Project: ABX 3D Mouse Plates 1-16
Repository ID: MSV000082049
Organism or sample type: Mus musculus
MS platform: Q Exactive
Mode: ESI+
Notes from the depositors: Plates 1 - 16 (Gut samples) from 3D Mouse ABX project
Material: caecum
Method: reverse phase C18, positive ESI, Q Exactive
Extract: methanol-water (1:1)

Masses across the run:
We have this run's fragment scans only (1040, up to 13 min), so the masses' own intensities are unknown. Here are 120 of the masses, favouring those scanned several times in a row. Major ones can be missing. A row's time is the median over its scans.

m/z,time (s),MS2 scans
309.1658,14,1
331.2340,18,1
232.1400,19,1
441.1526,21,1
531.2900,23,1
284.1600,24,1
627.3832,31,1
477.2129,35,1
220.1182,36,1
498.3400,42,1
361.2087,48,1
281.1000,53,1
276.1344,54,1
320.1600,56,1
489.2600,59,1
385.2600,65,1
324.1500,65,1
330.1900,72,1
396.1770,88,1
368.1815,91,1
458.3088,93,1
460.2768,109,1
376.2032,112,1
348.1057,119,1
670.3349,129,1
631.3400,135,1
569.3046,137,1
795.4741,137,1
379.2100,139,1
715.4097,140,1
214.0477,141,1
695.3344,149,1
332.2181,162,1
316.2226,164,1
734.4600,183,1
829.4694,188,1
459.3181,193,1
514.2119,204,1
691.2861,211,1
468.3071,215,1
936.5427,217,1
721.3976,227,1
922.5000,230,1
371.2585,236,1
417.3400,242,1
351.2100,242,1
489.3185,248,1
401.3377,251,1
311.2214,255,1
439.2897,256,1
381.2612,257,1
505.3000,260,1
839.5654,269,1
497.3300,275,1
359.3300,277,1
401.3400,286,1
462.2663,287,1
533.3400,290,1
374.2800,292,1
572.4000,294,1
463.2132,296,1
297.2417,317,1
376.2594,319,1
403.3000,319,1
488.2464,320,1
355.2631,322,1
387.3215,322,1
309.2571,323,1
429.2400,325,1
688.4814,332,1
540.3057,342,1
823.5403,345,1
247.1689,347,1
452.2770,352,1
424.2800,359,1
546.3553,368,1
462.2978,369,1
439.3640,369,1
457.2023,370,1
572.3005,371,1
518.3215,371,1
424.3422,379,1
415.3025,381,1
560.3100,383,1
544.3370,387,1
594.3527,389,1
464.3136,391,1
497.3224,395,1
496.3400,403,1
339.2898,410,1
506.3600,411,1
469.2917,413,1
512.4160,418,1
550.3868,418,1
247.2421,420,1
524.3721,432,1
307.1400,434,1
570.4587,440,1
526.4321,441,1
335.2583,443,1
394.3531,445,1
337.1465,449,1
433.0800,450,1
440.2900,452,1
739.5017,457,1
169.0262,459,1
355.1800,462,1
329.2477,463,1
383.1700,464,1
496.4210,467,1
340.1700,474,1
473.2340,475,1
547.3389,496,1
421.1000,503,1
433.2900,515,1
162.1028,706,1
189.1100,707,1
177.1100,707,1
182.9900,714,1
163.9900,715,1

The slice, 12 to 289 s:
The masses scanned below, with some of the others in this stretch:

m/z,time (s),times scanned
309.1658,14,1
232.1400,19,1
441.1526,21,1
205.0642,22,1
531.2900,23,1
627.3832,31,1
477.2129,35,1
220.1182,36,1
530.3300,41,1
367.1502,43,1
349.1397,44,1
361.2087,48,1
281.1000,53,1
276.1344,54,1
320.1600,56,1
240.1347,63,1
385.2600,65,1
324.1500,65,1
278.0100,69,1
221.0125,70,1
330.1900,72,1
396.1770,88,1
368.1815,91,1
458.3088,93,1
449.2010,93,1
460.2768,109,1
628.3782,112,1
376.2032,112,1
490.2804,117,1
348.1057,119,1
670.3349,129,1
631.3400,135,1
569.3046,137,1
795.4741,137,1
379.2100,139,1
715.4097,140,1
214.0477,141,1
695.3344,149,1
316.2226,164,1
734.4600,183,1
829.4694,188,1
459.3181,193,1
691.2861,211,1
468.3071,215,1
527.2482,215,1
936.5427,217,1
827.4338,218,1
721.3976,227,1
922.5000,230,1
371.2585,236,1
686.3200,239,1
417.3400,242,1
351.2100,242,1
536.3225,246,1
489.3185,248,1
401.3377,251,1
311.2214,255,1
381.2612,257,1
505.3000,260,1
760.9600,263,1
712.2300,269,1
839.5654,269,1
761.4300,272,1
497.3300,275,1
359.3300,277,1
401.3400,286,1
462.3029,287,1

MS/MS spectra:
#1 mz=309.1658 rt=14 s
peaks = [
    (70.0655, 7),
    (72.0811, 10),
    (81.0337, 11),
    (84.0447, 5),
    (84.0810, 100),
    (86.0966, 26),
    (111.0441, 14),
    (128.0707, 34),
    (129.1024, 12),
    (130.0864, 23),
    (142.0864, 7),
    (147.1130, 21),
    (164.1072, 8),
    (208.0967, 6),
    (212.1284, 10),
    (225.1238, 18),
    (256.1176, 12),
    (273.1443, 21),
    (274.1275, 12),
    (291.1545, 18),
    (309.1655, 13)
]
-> Likely formula C12H24N2O7 ([M+H]+, ion C12H25N2O7+). Estimated probability 0.94.
Ranked candidates for C12H24N2O7 [M+H]+:
  fructosyl-lysine, NC(CCCCNCC(=O)C(O)C(O)C(O)CO)C(=O)O 0.23
  NCCCCC(NCC(=O)C(O)C(O)C(O)CO)C(=O)O 0.11
  NCCCCC(NCC1(O)OC(CO)C(O)C1O)C(=O)O 0.04
  NCCCCC(NCC1(O)OCC(O)C(O)C1O)C(=O)O 0.04
  something else 0.58
Peak formulas, by exact mass:
  70.0655 C4H8N+
  72.0811 C4H10N+
  81.0337 C5H5O+
  84.0447 C4H6NO+
  84.0810 C5H10N+
  86.0966 C5H12N+
  111.0441 C6H7O2+
  128.0707 C6H10NO2+
  129.1024 C6H13N2O+
  130.0864 C6H12NO2+
  142.0864 C7H12NO2+
  147.1130 C6H15N2O2+
  164.1072 C10H14NO+
  208.0967 C11H14NO3+
  212.1284 C11H18NO3+
  225.1238 C11H17N2O3+
  256.1176 C12H18NO5+ (2 H2O + NH3 lost)
  273.1443 C12H21N2O5+ (2 H2O lost)
  291.1545 C12H23N2O6+ (H2O lost)
  309.1655 precursor

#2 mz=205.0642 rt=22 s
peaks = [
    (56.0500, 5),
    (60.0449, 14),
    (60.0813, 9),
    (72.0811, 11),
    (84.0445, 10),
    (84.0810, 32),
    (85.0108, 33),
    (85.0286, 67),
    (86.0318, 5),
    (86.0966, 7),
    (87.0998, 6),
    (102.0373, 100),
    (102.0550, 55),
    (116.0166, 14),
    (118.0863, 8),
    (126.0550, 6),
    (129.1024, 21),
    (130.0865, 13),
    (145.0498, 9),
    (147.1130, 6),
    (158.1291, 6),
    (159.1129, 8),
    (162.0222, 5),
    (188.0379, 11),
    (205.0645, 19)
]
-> Composition C7H13N2O3S+; not identified further. Estimated probability 0.99. Class: Carboxylic acids and derivatives.
Ranked candidates for C7H12N2O3S [M+H]+:
  2-[(2-methyl-1,3-thiazolidine-4-carbonyl)amino]acetic acid, CC1NC(C(=O)NCC(=O)O)CS1 0.08
  C=CSCC(N)C(=O)NCC(=O)O (in silico) 0.04
  something else 0.88
Peak formulas, by exact mass:
  56.0500 C3H6N+
  60.0449 C2H6NO+
  60.0813 C3H10N+
  72.0811 C4H10N+
  84.0445 C4H6NO+
  84.0810 C5H10N+
  85.0108 C4H5S+
  85.0286 C4H5O2+
  86.0966 C5H12N+
  102.0373 C4H8NS+
  102.0550 C4H8NO2+
  116.0166 C4H6NOS+ (C3H7NO2 lost)
  118.0863 C5H12NO2+ (C2HNOS lost)
  126.0550 C6H8NO2+ (CH5NOS lost)
  129.1024 C6H13N2O+ (CO2S lost)
  130.0865 C6H12NO2+ (CHNOS lost)
  162.0222 C5H8NO3S+ (C2H5N lost)
  188.0379 C7H10NO3S+ (NH3 lost)
  205.0645 precursor

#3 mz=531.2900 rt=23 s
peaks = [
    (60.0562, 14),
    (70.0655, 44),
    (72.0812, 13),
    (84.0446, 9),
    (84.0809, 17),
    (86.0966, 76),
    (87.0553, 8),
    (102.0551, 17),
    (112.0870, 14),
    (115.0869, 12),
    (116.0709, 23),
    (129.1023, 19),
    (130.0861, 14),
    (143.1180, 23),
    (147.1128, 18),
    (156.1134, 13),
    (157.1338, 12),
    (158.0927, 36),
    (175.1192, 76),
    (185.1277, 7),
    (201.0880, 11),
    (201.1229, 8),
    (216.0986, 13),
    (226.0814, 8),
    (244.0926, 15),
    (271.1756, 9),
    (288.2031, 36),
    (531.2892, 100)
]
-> Ion formula probably C21H39N8O8+. Estimated probability 0.62.
Peak formulas, by exact mass:
  70.0655 C4H8N+
  72.0812 C4H10N+
  84.0446 C4H6NO+
  84.0809 C5H10N+
  86.0966 C5H12N+
  87.0553 C3H7N2O+
  102.0551 C4H8NO2+
  112.0870 C5H10N3+
  115.0869 C5H11N2O+
  116.0709 C5H10NO2+
  129.1023 C6H13N2O+
  130.0861 C6H12NO2+
  143.1180 C7H15N2O+
  147.1128 C6H15N2O2+
  156.1134 C7H14N3O+
  157.1338 C8H17N2O+
  158.0927 C6H12N3O2+
  175.1192 C6H15N4O2+
  201.1229 C9H17N2O3+
  226.0814 C7H10N6O3+•
  244.0926 C9H14N3O5+
  271.1756 C10H21N7O2+•
  288.2031 C12H26N5O3+
  531.2892 precursor

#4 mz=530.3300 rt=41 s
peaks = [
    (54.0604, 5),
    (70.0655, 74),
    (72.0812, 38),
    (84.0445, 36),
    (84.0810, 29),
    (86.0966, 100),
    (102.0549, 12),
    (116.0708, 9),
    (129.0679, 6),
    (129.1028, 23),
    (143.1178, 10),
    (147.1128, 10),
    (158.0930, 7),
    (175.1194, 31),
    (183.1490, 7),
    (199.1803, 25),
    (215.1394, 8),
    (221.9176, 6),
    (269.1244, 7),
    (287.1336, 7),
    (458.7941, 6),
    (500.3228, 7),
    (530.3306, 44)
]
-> Likely formula C23H43N7O7 ([M+H]+, ion C23H44N7O7+). Estimated probability 0.97. Class: Polypeptides.
Peak formulas, by exact mass:
  70.0655 C4H8N+
  72.0812 C4H10N+
  84.0445 C4H6NO+
  84.0810 C5H10N+
  86.0966 C5H12N+
  102.0549 C4H8NO2+
  116.0708 C5H10NO2+
  129.1028 C6H13N2O+
  143.1178 C7H15N2O+
  147.1128 C6H15N2O2+
  158.0930 C6H12N3O2+
  175.1194 C6H15N4O2+
  183.1490 C10H19N2O+
  199.1803 C11H23N2O+
  215.1394 C10H19N2O3+
  269.1244 C11H17N4O4+
  530.3306 precursor

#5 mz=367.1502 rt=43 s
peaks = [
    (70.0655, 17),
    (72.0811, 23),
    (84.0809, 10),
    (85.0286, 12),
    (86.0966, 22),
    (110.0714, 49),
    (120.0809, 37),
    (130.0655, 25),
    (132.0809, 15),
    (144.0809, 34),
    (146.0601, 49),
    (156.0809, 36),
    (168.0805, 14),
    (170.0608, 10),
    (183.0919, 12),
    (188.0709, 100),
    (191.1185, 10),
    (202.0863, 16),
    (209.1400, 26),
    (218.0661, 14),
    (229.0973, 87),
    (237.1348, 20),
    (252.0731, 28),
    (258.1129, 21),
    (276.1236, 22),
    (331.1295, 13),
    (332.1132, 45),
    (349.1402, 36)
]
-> Tentatively 1-beta-D-Glucopyranosyl-L-tryptophan, NC(Cc1cn(C2OC(CO)C(O)C(O)C2O)c2ccccc12)C(=O)O or a related isomer (C17H22N2O7, [M+H]+). Estimated probability 0.70.
Ranked candidates for C17H22N2O7 [M+H]+:
  1-beta-D-Glucopyranosyl-L-tryptophan, NC(Cc1cn(C2OC(CO)C(O)C(O)C2O)c2ccccc12)C(=O)O 0.16
  Tryptophan 2-C-mannoside, NC(Cc1c(C2OC(CO)C(O)C(O)C2O)[nH]c2ccccc12)C(=O)O 0.11
  something else 0.73
Peak formulas, by exact mass:
  70.0655 C4H8N+
  72.0811 C4H10N+
  84.0809 C5H10N+
  85.0286 C4H5O2+
  86.0966 C5H12N+
  120.0809 C8H10N+
  130.0655 C9H8N+
  132.0809 C9H10N+
  144.0809 C10H10N+
  146.0601 C9H8NO+
  156.0809 C11H10N+
  168.0805 C12H10N+
  170.0608 C11H8NO+
  183.0919 C12H11N2+
  188.0709 C11H10NO2+
  191.1185 C11H15N2O+
  202.0863 C12H12NO2+
  218.0661 C8H12NO6+
  229.0973 C13H13N2O2+
  258.1129 C15H16NO3+
  276.1236 C15H18NO4+ (C2H5NO3 lost)
  331.1295 C17H19N2O5+ (2 H2O lost)
  332.1132 C17H18NO6+ (H2O + NH3 lost)
  349.1402 C17H21N2O6+ (H2O lost)

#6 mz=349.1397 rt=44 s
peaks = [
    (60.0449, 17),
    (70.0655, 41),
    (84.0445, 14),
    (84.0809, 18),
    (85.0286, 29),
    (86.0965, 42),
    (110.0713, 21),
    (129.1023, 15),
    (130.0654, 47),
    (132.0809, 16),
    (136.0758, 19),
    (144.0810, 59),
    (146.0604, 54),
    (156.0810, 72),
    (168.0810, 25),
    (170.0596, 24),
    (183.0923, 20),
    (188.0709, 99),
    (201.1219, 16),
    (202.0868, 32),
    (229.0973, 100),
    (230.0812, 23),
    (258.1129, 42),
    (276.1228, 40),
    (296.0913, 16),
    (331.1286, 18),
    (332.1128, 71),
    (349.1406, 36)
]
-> Comes out with scan 5, and the two masses fit one molecule, C17H22N2O7, as [M+H]+ there and [M+H-H2O]+ here. The ion is then C17H21N2O6+.
Peak formulas, by exact mass:
  60.0449 C2H6NO+
  70.0655 C4H8N+
  84.0445 C4H6NO+
  84.0809 C5H10N+
  85.0286 C4H5O2+
  86.0965 C5H12N+
  129.1023 C6H13N2O+
  130.0654 C9H8N+
  132.0809 C9H10N+
  136.0758 C8H10NO+
  144.0810 C10H10N+
  146.0604 C9H8NO+
  156.0810 C11H10N+
  168.0810 C12H10N+
  170.0596 C11H8NO+
  183.0923 C12H11N2+
  188.0709 C11H10NO2+
  202.0868 C12H12NO2+
  229.0973 C13H13N2O2+
  230.0812 C13H12NO3+
  258.1129 C15H16NO3+ (C2H5NO3 lost)
  276.1228 C15H18NO4+ (C2H3NO2 lost)
  296.0913 C17H14NO4+ (2 H2O + NH3 lost)
  331.1286 C17H19N2O5+ (H2O lost)
  332.1128 C17H18NO6+ (NH3 lost)
  349.1406 precursor

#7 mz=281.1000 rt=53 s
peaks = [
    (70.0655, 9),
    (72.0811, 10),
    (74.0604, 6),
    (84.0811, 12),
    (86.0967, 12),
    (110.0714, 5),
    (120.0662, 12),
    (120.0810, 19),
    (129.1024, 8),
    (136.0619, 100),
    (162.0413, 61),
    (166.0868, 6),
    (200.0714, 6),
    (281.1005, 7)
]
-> Tentatively 3-hydroxy-2-(7H-purin-6-ylcarbamoylamino)butanoic acid, CC(O)C(NC(=O)Nc1ncnc2nc[nH]c12)C(=O)O (C10H12N6O4, [M+H]+). Estimated probability 0.52. Class: Carboxylic acids and derivatives.
Ranked candidates for C10H12N6O4 [M+H]+:
  3-hydroxy-2-(7H-purin-6-ylcarbamoylamino)butanoic acid, CC(O)C(NC(=O)Nc1ncnc2nc[nH]c12)C(=O)O 0.52
  something else 0.48
Peak formulas, by exact mass:
  70.0655 C4H8N+
  72.0811 C4H10N+
  74.0604 C3H8NO+
  84.0811 C5H10N+
  110.0714 C5H8N3+
  120.0662 C4H10NO3+
  136.0619 C5H6N5+
  162.0413 C6H4N5O+
  281.1005 precursor

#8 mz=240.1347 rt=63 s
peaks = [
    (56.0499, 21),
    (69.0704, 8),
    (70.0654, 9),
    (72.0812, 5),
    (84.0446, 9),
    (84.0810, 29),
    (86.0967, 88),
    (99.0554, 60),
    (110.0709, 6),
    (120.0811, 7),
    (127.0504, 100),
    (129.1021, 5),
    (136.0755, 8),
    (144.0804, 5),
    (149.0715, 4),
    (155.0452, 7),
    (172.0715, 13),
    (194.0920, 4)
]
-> Ion formula probably C11H18N3O3+. Estimated probability 0.56.
Ranked candidates for C11H17N3O3 [M+H]+:
  5-ethyl-5-piperidin-1-yl-1,3-diazinane-2,4,6-trione, CCC1(N2CCCCC2)C(=O)NC(=O)NC1=O 0.10
  something else 0.90
Peak formulas, by exact mass:
  56.0499 C3H6N+
  69.0704 C5H9+
  70.0654 C4H8N+
  72.0812 C4H10N+
  84.0446 C4H6NO+
  84.0810 C5H10N+
  86.0967 C5H12N+
  99.0554 C4H7N2O+
  110.0709 C5H8N3+
  120.0811 C8H10N+
  127.0504 C5H7N2O2+
  129.1021 C6H13N2O+
  136.0755 C8H10NO+
  144.0804 C10H10N+
  149.0715 C8H9N2O+ (C3H9NO2 lost)
  155.0452 C6H7N2O3+ (C5H11N lost)
  172.0715 C6H10N3O3+ (C5H8 lost)
  194.0920 C9H12N3O2+ (C2H6O lost)

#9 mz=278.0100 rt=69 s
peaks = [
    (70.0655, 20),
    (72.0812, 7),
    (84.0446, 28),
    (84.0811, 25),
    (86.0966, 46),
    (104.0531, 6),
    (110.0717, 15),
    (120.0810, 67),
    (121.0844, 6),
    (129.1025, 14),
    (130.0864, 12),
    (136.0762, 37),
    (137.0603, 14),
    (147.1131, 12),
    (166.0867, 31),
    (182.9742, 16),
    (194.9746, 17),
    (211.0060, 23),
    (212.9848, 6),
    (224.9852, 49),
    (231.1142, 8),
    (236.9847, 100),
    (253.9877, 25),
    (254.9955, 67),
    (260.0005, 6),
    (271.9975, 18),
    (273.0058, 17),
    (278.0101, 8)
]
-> Low-mass fragments fit 110.0717 C5H8N3+, 72.0812 C4H10N+, 70.0655 C4H8N+. Often a marker: 70.0655 (proline immonium); isomers are possible.

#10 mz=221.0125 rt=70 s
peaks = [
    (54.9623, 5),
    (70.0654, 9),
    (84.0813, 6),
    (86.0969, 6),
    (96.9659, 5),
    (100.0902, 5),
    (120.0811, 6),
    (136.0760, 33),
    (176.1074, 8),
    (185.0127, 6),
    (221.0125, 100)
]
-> No confident match or formula.

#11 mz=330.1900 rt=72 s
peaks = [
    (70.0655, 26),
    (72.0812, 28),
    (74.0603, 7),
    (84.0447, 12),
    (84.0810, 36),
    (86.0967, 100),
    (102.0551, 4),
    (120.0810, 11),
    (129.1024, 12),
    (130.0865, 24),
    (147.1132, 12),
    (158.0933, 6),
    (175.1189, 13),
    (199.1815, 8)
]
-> Low-mass fragments fit 147.1132 C6H15N2O2+, 130.0865 C6H12NO2+, 129.1024 C6H13N2O+, 120.0810 C8H10N+, 86.0967 C5H12N+, 84.0810 C5H10N+, 84.0447 C4H6NO+, 74.0603 C3H8NO+, 72.0812 C4H10N+, 70.0655 C4H8N+. Often a marker: 86.0967 (leucine or isoleucine immonium), 84.0810 (lysine or pipecolate immonium), 70.0655 (proline immonium); isomers are possible. Ranked ion formulas (unconfirmed): C16H28NO6+, score 0.14.

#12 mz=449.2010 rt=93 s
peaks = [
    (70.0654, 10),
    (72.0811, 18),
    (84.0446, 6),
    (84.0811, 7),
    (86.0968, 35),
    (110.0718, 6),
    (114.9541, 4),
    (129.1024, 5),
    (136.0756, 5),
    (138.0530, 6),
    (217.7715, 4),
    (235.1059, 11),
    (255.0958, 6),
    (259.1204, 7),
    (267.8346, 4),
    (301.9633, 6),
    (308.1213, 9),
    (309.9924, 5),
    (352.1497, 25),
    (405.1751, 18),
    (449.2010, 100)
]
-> Likely formula C19H30N4O7 ([M+Na]+, ion C19H30N4NaO7+). Estimated probability 0.97.
Peak formulas, by exact mass:
  70.0654 C4H8N+
  72.0811 C4H10N+
  84.0446 C4H6NO+
  84.0811 C5H10N+
  86.0968 C5H12N+
  110.0718 C5H8N3+
  129.1024 C6H13N2O+
  136.0756 C8H10NO+
  138.0530 C5H9NNaO2+
  235.1059 C10H16N2NaO3+
  255.0958 C9H16N2NaO5+
  308.1213 C12H19N3NaO5+
  405.1751 C17H26N4NaO6+ (C2H4O lost)
  449.2010 precursor

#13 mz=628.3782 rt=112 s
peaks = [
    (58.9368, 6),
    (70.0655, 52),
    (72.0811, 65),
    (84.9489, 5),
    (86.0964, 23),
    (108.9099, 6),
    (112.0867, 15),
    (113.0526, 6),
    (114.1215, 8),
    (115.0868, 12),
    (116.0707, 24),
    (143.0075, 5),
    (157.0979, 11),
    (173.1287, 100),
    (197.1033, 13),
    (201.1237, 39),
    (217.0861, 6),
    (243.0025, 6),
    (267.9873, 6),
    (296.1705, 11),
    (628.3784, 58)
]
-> Composition C27H50N9O8+; not identified further. Estimated probability 0.98.
Peak formulas, by exact mass:
  70.0655 C4H8N+
  72.0811 C4H10N+
  86.0964 C5H12N+
  112.0867 C5H10N3+
  115.0868 C5H11N2O+
  116.0707 C5H10NO2+
  157.0979 C7H13N2O2+
  173.1287 C8H17N2O2+
  197.1033 C8H13N4O2+
  201.1237 C9H17N2O3+
  217.0861 C13H13O3+
  296.1705 C12H26NO7+
  628.3784 precursor

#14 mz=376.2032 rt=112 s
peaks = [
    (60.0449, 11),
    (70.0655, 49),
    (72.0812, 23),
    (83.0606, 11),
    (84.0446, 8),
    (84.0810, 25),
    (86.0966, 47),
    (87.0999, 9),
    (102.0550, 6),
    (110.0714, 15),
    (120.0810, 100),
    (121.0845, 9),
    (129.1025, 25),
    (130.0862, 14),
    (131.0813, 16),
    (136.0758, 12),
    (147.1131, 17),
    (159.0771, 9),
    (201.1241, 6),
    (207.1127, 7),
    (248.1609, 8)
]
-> Low-mass fragments fit 159.0771 C6H11N2O3+, 147.1131 C6H15N2O2+, 136.0758 C8H10NO+, 131.0813 C5H11N2O2+, 130.0862 C6H12NO2+, 129.1025 C6H13N2O+, 120.0810 C8H10N+, 110.0714 C5H8N3+, 102.0550 C4H8NO2+, 86.0966 C5H12N+, 84.0810 C5H10N+, 84.0446 C4H6NO+, 83.0606 C4H7N2+, 72.0812 C4H10N+, 70.0655 C4H8N+, 60.0449 C2H6NO+. Often a marker: 120.0810 (phenylalanine immonium), 86.0966 (leucine or isoleucine immonium), 84.0810 (lysine or pipecolate immonium); isomers are possible.

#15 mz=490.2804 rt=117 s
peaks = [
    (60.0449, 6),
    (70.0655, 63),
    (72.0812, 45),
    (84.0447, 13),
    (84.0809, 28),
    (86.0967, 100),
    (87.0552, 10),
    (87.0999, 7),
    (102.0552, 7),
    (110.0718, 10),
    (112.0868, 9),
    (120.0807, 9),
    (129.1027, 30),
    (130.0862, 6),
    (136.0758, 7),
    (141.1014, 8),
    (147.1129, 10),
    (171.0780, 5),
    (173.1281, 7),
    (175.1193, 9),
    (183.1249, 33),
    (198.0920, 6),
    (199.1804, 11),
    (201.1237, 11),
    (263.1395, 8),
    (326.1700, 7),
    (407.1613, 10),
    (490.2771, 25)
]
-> Low-mass fragments fit 147.1129 C6H15N2O2+, 136.0758 C8H10NO+, 130.0862 C6H12NO2+, 129.1027 C6H13N2O+, 120.0807 C8H10N+, 112.0868 C5H10N3+, 102.0552 C4H8NO2+, 87.0552 C3H7N2O+, 86.0967 C5H12N+, 84.0809 C5H10N+, 84.0447 C4H6NO+, 72.0812 C4H10N+, 70.0655 C4H8N+, 60.0449 C2H6NO+. Often a marker: 86.0967 (leucine or isoleucine immonium), 84.0809 (lysine or pipecolate immonium), 70.0655 (proline immonium); isomers are possible.

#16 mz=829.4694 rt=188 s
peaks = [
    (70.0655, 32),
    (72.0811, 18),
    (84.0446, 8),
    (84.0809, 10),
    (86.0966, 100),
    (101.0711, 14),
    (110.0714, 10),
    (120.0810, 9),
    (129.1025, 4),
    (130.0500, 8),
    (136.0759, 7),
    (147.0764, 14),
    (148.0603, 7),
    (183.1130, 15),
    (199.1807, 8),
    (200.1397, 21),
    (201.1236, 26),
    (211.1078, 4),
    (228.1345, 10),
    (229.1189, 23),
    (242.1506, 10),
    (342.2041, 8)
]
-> Ion formula probably C37H65N8O13+. Estimated probability 0.73.
Peak formulas, by exact mass:
  70.0655 C4H8N+
  72.0811 C4H10N+
  84.0446 C4H6NO+
  84.0809 C5H10N+
  86.0966 C5H12N+
  101.0711 C4H9N2O+
  110.0714 C5H8N3+
  120.0810 C8H10N+
  129.1025 C6H13N2O+
  130.0500 C5H8NO3+
  136.0759 C8H10NO+
  147.0764 C5H11N2O3+
  148.0603 C5H10NO4+
  183.1130 C9H15N2O2+
  199.1807 C11H23N2O+
  200.1397 C9H18N3O2+
  201.1236 C9H17N2O3+
  211.1078 C10H15N2O3+
  228.1345 C10H18N3O3+
  229.1189 C10H17N2O4+
  242.1506 C11H20N3O3+

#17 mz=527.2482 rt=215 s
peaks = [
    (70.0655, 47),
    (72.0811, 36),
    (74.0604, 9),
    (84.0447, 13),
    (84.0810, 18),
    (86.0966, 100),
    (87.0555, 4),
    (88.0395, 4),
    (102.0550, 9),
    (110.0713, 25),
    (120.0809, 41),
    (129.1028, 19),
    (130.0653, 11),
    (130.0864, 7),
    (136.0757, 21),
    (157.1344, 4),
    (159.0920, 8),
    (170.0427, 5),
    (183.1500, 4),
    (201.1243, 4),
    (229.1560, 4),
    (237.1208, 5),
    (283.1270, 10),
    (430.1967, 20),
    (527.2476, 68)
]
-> Likely formula C25H36N4O7 ([M+Na]+, ion C25H36N4NaO7+). Another ion of the same compound would help confirm this. Estimated probability 0.80.
Peak formulas, by exact mass:
  70.0655 C4H8N+
  72.0811 C4H10N+
  74.0604 C3H8NO+
  84.0447 C4H6NO+
  84.0810 C5H10N+
  86.0966 C5H12N+
  87.0555 C3H7N2O+
  88.0395 C3H6NO2+
  102.0550 C4H8NO2+
  110.0713 C5H8N3+
  120.0809 C8H10N+
  129.1028 C6H13N2O+
  130.0653 C9H8N+
  130.0864 C6H12NO2+
  136.0757 C8H10NO+
  157.1344 C8H17N2O+
  159.0920 C10H11N2+
  170.0427 C5H9NNaO4+
  183.1500 C10H19N2O+
  201.1243 C9H17N2O3+
  229.1560 C14H22NaO+
  237.1208 C10H18N2NaO3+
  283.1270 C11H20N2NaO5+
  527.2476 precursor

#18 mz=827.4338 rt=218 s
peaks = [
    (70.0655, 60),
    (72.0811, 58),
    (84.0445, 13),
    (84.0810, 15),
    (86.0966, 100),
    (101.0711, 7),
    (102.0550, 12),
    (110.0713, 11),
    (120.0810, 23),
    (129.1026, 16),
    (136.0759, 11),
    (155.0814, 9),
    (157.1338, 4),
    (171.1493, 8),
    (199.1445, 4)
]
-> Low-mass fragments fit 171.1493 C9H19N2O+, 136.0759 C8H10NO+, 129.1026 C6H13N2O+, 120.0810 C8H10N+, 110.0713 C5H8N3+, 102.0550 C4H8NO2+, 101.0711 C4H9N2O+, 86.0966 C5H12N+, 84.0810 C5H10N+, 84.0445 C4H6NO+, 72.0811 C4H10N+, 70.0655 C4H8N+. Often a marker: 120.0810 (phenylalanine immonium), 86.0966 (leucine or isoleucine immonium), 84.0810 (lysine or pipecolate immonium); isomers are possible.

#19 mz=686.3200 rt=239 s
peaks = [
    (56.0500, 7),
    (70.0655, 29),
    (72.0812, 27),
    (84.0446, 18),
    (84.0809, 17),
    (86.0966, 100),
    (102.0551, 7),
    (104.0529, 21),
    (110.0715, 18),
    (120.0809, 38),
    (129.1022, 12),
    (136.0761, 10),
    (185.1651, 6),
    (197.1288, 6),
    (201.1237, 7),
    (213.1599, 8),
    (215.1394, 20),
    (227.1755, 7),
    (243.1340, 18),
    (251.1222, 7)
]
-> Low-mass fragments fit 136.0761 C8H10NO+, 129.1022 C6H13N2O+, 120.0809 C8H10N+, 110.0715 C5H8N3+, 102.0551 C4H8NO2+, 86.0966 C5H12N+, 84.0809 C5H10N+, 84.0446 C4H6NO+, 72.0812 C4H10N+, 70.0655 C4H8N+, 56.0500 C3H6N+. Often a marker: 120.0809 (phenylalanine immonium), 110.0715 (histidine immonium), 86.0966 (leucine or isoleucine immonium); isomers are possible.

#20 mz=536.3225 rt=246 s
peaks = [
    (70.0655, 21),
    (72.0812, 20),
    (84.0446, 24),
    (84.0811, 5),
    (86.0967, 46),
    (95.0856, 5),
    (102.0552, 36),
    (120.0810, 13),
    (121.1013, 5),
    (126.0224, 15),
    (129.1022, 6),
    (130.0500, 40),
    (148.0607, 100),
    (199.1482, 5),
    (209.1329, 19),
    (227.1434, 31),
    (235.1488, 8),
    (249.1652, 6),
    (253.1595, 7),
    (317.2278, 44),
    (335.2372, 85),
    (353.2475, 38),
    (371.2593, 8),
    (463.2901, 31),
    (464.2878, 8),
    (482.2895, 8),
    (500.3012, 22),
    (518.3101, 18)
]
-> Level 4: C29H45NO8 | [M+H]+.
Peak formulas, by exact mass:
  70.0655 C4H8N+
  72.0812 C4H10N+
  84.0446 C4H6NO+
  84.0811 C5H10N+
  86.0967 C5H12N+
  95.0856 C7H11+
  102.0552 C4H8NO2+
  120.0810 C8H10N+
  121.1013 C9H13+
  130.0500 C5H8NO3+
  148.0607 C5H10NO4+
  199.1482 C15H19+
  209.1329 C16H17+
  227.1434 C16H19O+
  235.1488 C18H19+
  253.1595 C18H21O+
  353.2475 C24H33O2+
  371.2593 C24H35O3+
  482.2895 C29H40NO5+ (3 H2O lost)
  500.3012 C29H42NO6+ (2 H2O lost)
  518.3101 C29H44NO7+ (H2O lost)

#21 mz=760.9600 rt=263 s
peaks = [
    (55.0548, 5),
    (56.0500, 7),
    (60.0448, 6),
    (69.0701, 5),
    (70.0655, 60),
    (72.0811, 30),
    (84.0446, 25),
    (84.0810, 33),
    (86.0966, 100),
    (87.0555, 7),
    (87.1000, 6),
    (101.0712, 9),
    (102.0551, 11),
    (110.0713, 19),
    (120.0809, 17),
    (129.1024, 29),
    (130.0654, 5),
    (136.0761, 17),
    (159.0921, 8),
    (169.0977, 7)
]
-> Low-mass fragments fit 169.0977 C8H13N2O2+, 159.0921 C10H11N2+, 136.0761 C8H10NO+, 130.0654 C9H8N+, 129.1024 C6H13N2O+, 120.0809 C8H10N+, 110.0713 C5H8N3+, 102.0551 C4H8NO2+, 101.0712 C4H9N2O+, 87.0555 C3H7N2O+, 86.0966 C5H12N+, 84.0810 C5H10N+, 84.0446 C4H6NO+, 72.0811 C4H10N+, 70.0655 C4H8N+, 69.0701 C5H9+, 60.0448 C2H6NO+, 56.0500 C3H6N+. Often a marker: 136.0761 (tyrosine immonium), 120.0809 (phenylalanine immonium), 110.0713 (histidine immonium); isomers are possible.

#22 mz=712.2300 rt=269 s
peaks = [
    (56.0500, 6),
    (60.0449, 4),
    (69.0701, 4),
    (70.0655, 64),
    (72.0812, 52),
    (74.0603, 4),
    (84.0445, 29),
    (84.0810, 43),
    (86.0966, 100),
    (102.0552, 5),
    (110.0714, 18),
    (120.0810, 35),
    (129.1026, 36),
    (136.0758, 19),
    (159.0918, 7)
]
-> Low-mass fragments fit 159.0918 C10H11N2+, 136.0758 C8H10NO+, 129.1026 C6H13N2O+, 120.0810 C8H10N+, 110.0714 C5H8N3+, 86.0966 C5H12N+, 84.0810 C5H10N+, 84.0445 C4H6NO+, 72.0812 C4H10N+, 70.0655 C4H8N+, 56.0500 C3H6N+. Often a marker: 136.0758 (tyrosine immonium), 120.0810 (phenylalanine immonium), 110.0714 (histidine immonium); isomers are possible.

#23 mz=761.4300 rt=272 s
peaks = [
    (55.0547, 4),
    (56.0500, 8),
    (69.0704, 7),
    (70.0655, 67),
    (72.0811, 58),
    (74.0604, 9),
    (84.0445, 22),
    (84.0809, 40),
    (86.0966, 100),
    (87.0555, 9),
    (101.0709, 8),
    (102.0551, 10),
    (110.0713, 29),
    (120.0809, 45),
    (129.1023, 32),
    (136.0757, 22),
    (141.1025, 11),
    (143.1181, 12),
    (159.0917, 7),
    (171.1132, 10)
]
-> Low-mass fragments fit 171.1132 C8H15N2O2+, 159.0917 C10H11N2+, 143.1181 C7H15N2O+, 141.1025 C7H13N2O+, 136.0757 C8H10NO+, 129.1023 C6H13N2O+, 120.0809 C8H10N+, 110.0713 C5H8N3+, 102.0551 C4H8NO2+, 101.0709 C4H9N2O+, 87.0555 C3H7N2O+, 86.0966 C5H12N+, 84.0809 C5H10N+, 84.0445 C4H6NO+, 74.0604 C3H8NO+, 72.0811 C4H10N+, 70.0655 C4H8N+, 69.0704 C5H9+, 56.0500 C3H6N+. Often a marker: 136.0757 (tyrosine immonium), 120.0809 (phenylalanine immonium), 110.0713 (histidine immonium); isomers are possible.

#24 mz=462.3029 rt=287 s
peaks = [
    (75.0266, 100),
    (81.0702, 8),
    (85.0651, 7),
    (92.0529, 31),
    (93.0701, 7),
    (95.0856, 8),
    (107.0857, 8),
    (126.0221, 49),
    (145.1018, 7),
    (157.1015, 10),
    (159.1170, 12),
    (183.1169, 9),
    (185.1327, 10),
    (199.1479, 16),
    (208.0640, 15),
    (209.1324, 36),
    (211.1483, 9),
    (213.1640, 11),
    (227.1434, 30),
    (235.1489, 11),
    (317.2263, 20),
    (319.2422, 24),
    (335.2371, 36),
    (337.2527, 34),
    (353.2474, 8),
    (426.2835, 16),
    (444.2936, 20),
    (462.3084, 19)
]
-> Ion formula probably C27H44NO3S+. Another ion of the same compound would help confirm this. Estimated probability 0.87.
Peak formulas, by exact mass:
  75.0266 C3H7S+
  81.0702 C6H9+
  85.0651 C5H9O+
  92.0529 C3H10NS+
  93.0701 C7H9+
  95.0856 C7H11+
  107.0857 C8H11+
  126.0221 C2H8NO3S+
  145.1018 C11H13+
  157.1015 C12H13+
  159.1170 C12H15+
  183.1169 C14H15+
  185.1327 C14H17+
  199.1479 C15H19+
  209.1324 C16H17+
  211.1483 C16H19+
  213.1640 C16H21+
  227.1434 C16H19O+
  235.1489 C18H19+
  317.2263 C24H29+
  319.2422 C24H31+
  335.2371 C24H31O+
  337.2527 C24H33O+
  353.2474 C24H33O2+
  426.2835 C27H40NOS+ (2 H2O lost)
  444.2936 C27H42NO2S+ (H2O lost)
  462.3084 precursor

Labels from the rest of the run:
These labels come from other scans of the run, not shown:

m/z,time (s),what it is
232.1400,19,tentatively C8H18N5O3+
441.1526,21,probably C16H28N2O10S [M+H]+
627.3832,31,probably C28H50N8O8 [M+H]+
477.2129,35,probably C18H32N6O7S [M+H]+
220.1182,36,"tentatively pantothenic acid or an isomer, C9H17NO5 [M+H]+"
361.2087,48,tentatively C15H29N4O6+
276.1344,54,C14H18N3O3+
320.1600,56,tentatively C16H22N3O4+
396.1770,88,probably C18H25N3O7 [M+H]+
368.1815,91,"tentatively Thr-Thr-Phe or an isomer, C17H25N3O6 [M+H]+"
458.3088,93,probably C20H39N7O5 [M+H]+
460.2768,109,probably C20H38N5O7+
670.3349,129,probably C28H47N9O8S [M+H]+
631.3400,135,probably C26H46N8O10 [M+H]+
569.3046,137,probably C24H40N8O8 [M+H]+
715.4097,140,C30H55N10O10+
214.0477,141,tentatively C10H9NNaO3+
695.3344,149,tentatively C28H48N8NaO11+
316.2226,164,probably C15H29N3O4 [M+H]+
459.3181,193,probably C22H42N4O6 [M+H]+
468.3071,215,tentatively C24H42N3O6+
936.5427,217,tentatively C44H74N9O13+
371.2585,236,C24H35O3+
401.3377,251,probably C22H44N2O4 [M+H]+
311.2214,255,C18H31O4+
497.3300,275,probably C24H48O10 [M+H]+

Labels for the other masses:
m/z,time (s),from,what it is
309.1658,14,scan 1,probably C12H24N2O7 [M+H]+
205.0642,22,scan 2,C7H13N2O3S+
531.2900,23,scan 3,tentatively C21H39N8O8+
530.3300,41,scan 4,probably C23H43N7O7 [M+H]+
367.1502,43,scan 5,"tentatively 1-beta-D-Glucopyranosyl-L-tryptophan or an isomer, C17H22N2O7 [M+H]+"
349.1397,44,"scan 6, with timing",probably [M+H-H2O]+ of the molecule that gives 367.1502 (tentatively 1-beta-D-Glucopyranosyl-L-tryptophan or an isomer)
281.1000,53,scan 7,"tentatively 3-hydroxy-2-(7H-purin-6-ylcarbamoylamino)butanoic acid, C10H12N6O4 [M+H]+"
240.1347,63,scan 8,tentatively C11H18N3O3+
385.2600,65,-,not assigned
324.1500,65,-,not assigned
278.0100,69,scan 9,not assigned
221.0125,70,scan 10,not assigned
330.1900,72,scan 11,not assigned
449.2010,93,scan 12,probably C19H30N4O7 [M+Na]+
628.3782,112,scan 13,C27H50N9O8+
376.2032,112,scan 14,not assigned
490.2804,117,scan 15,not assigned
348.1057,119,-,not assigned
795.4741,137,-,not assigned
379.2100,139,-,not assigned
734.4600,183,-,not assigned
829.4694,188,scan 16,tentatively C37H65N8O13+
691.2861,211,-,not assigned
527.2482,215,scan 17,probably C25H36N4O7 [M+Na]+
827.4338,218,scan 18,not assigned
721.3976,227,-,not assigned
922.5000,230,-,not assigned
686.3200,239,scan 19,not assigned
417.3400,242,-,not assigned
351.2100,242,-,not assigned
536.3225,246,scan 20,probably C29H45NO8 [M+H]+
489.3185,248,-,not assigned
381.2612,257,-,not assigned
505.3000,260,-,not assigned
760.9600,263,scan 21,not assigned
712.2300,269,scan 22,not assigned
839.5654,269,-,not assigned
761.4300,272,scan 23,not assigned
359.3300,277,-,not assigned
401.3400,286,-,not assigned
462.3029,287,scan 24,tentatively C27H44NO3S+

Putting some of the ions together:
- At 43 s, 2 masses probably come from one molecule, tentatively 1-beta-D-Glucopyranosyl-L-tryptophan or an isomer (C17H22N2O7): 367.1502 [M+H]+ and 349.1397 [M+H-H2O]+.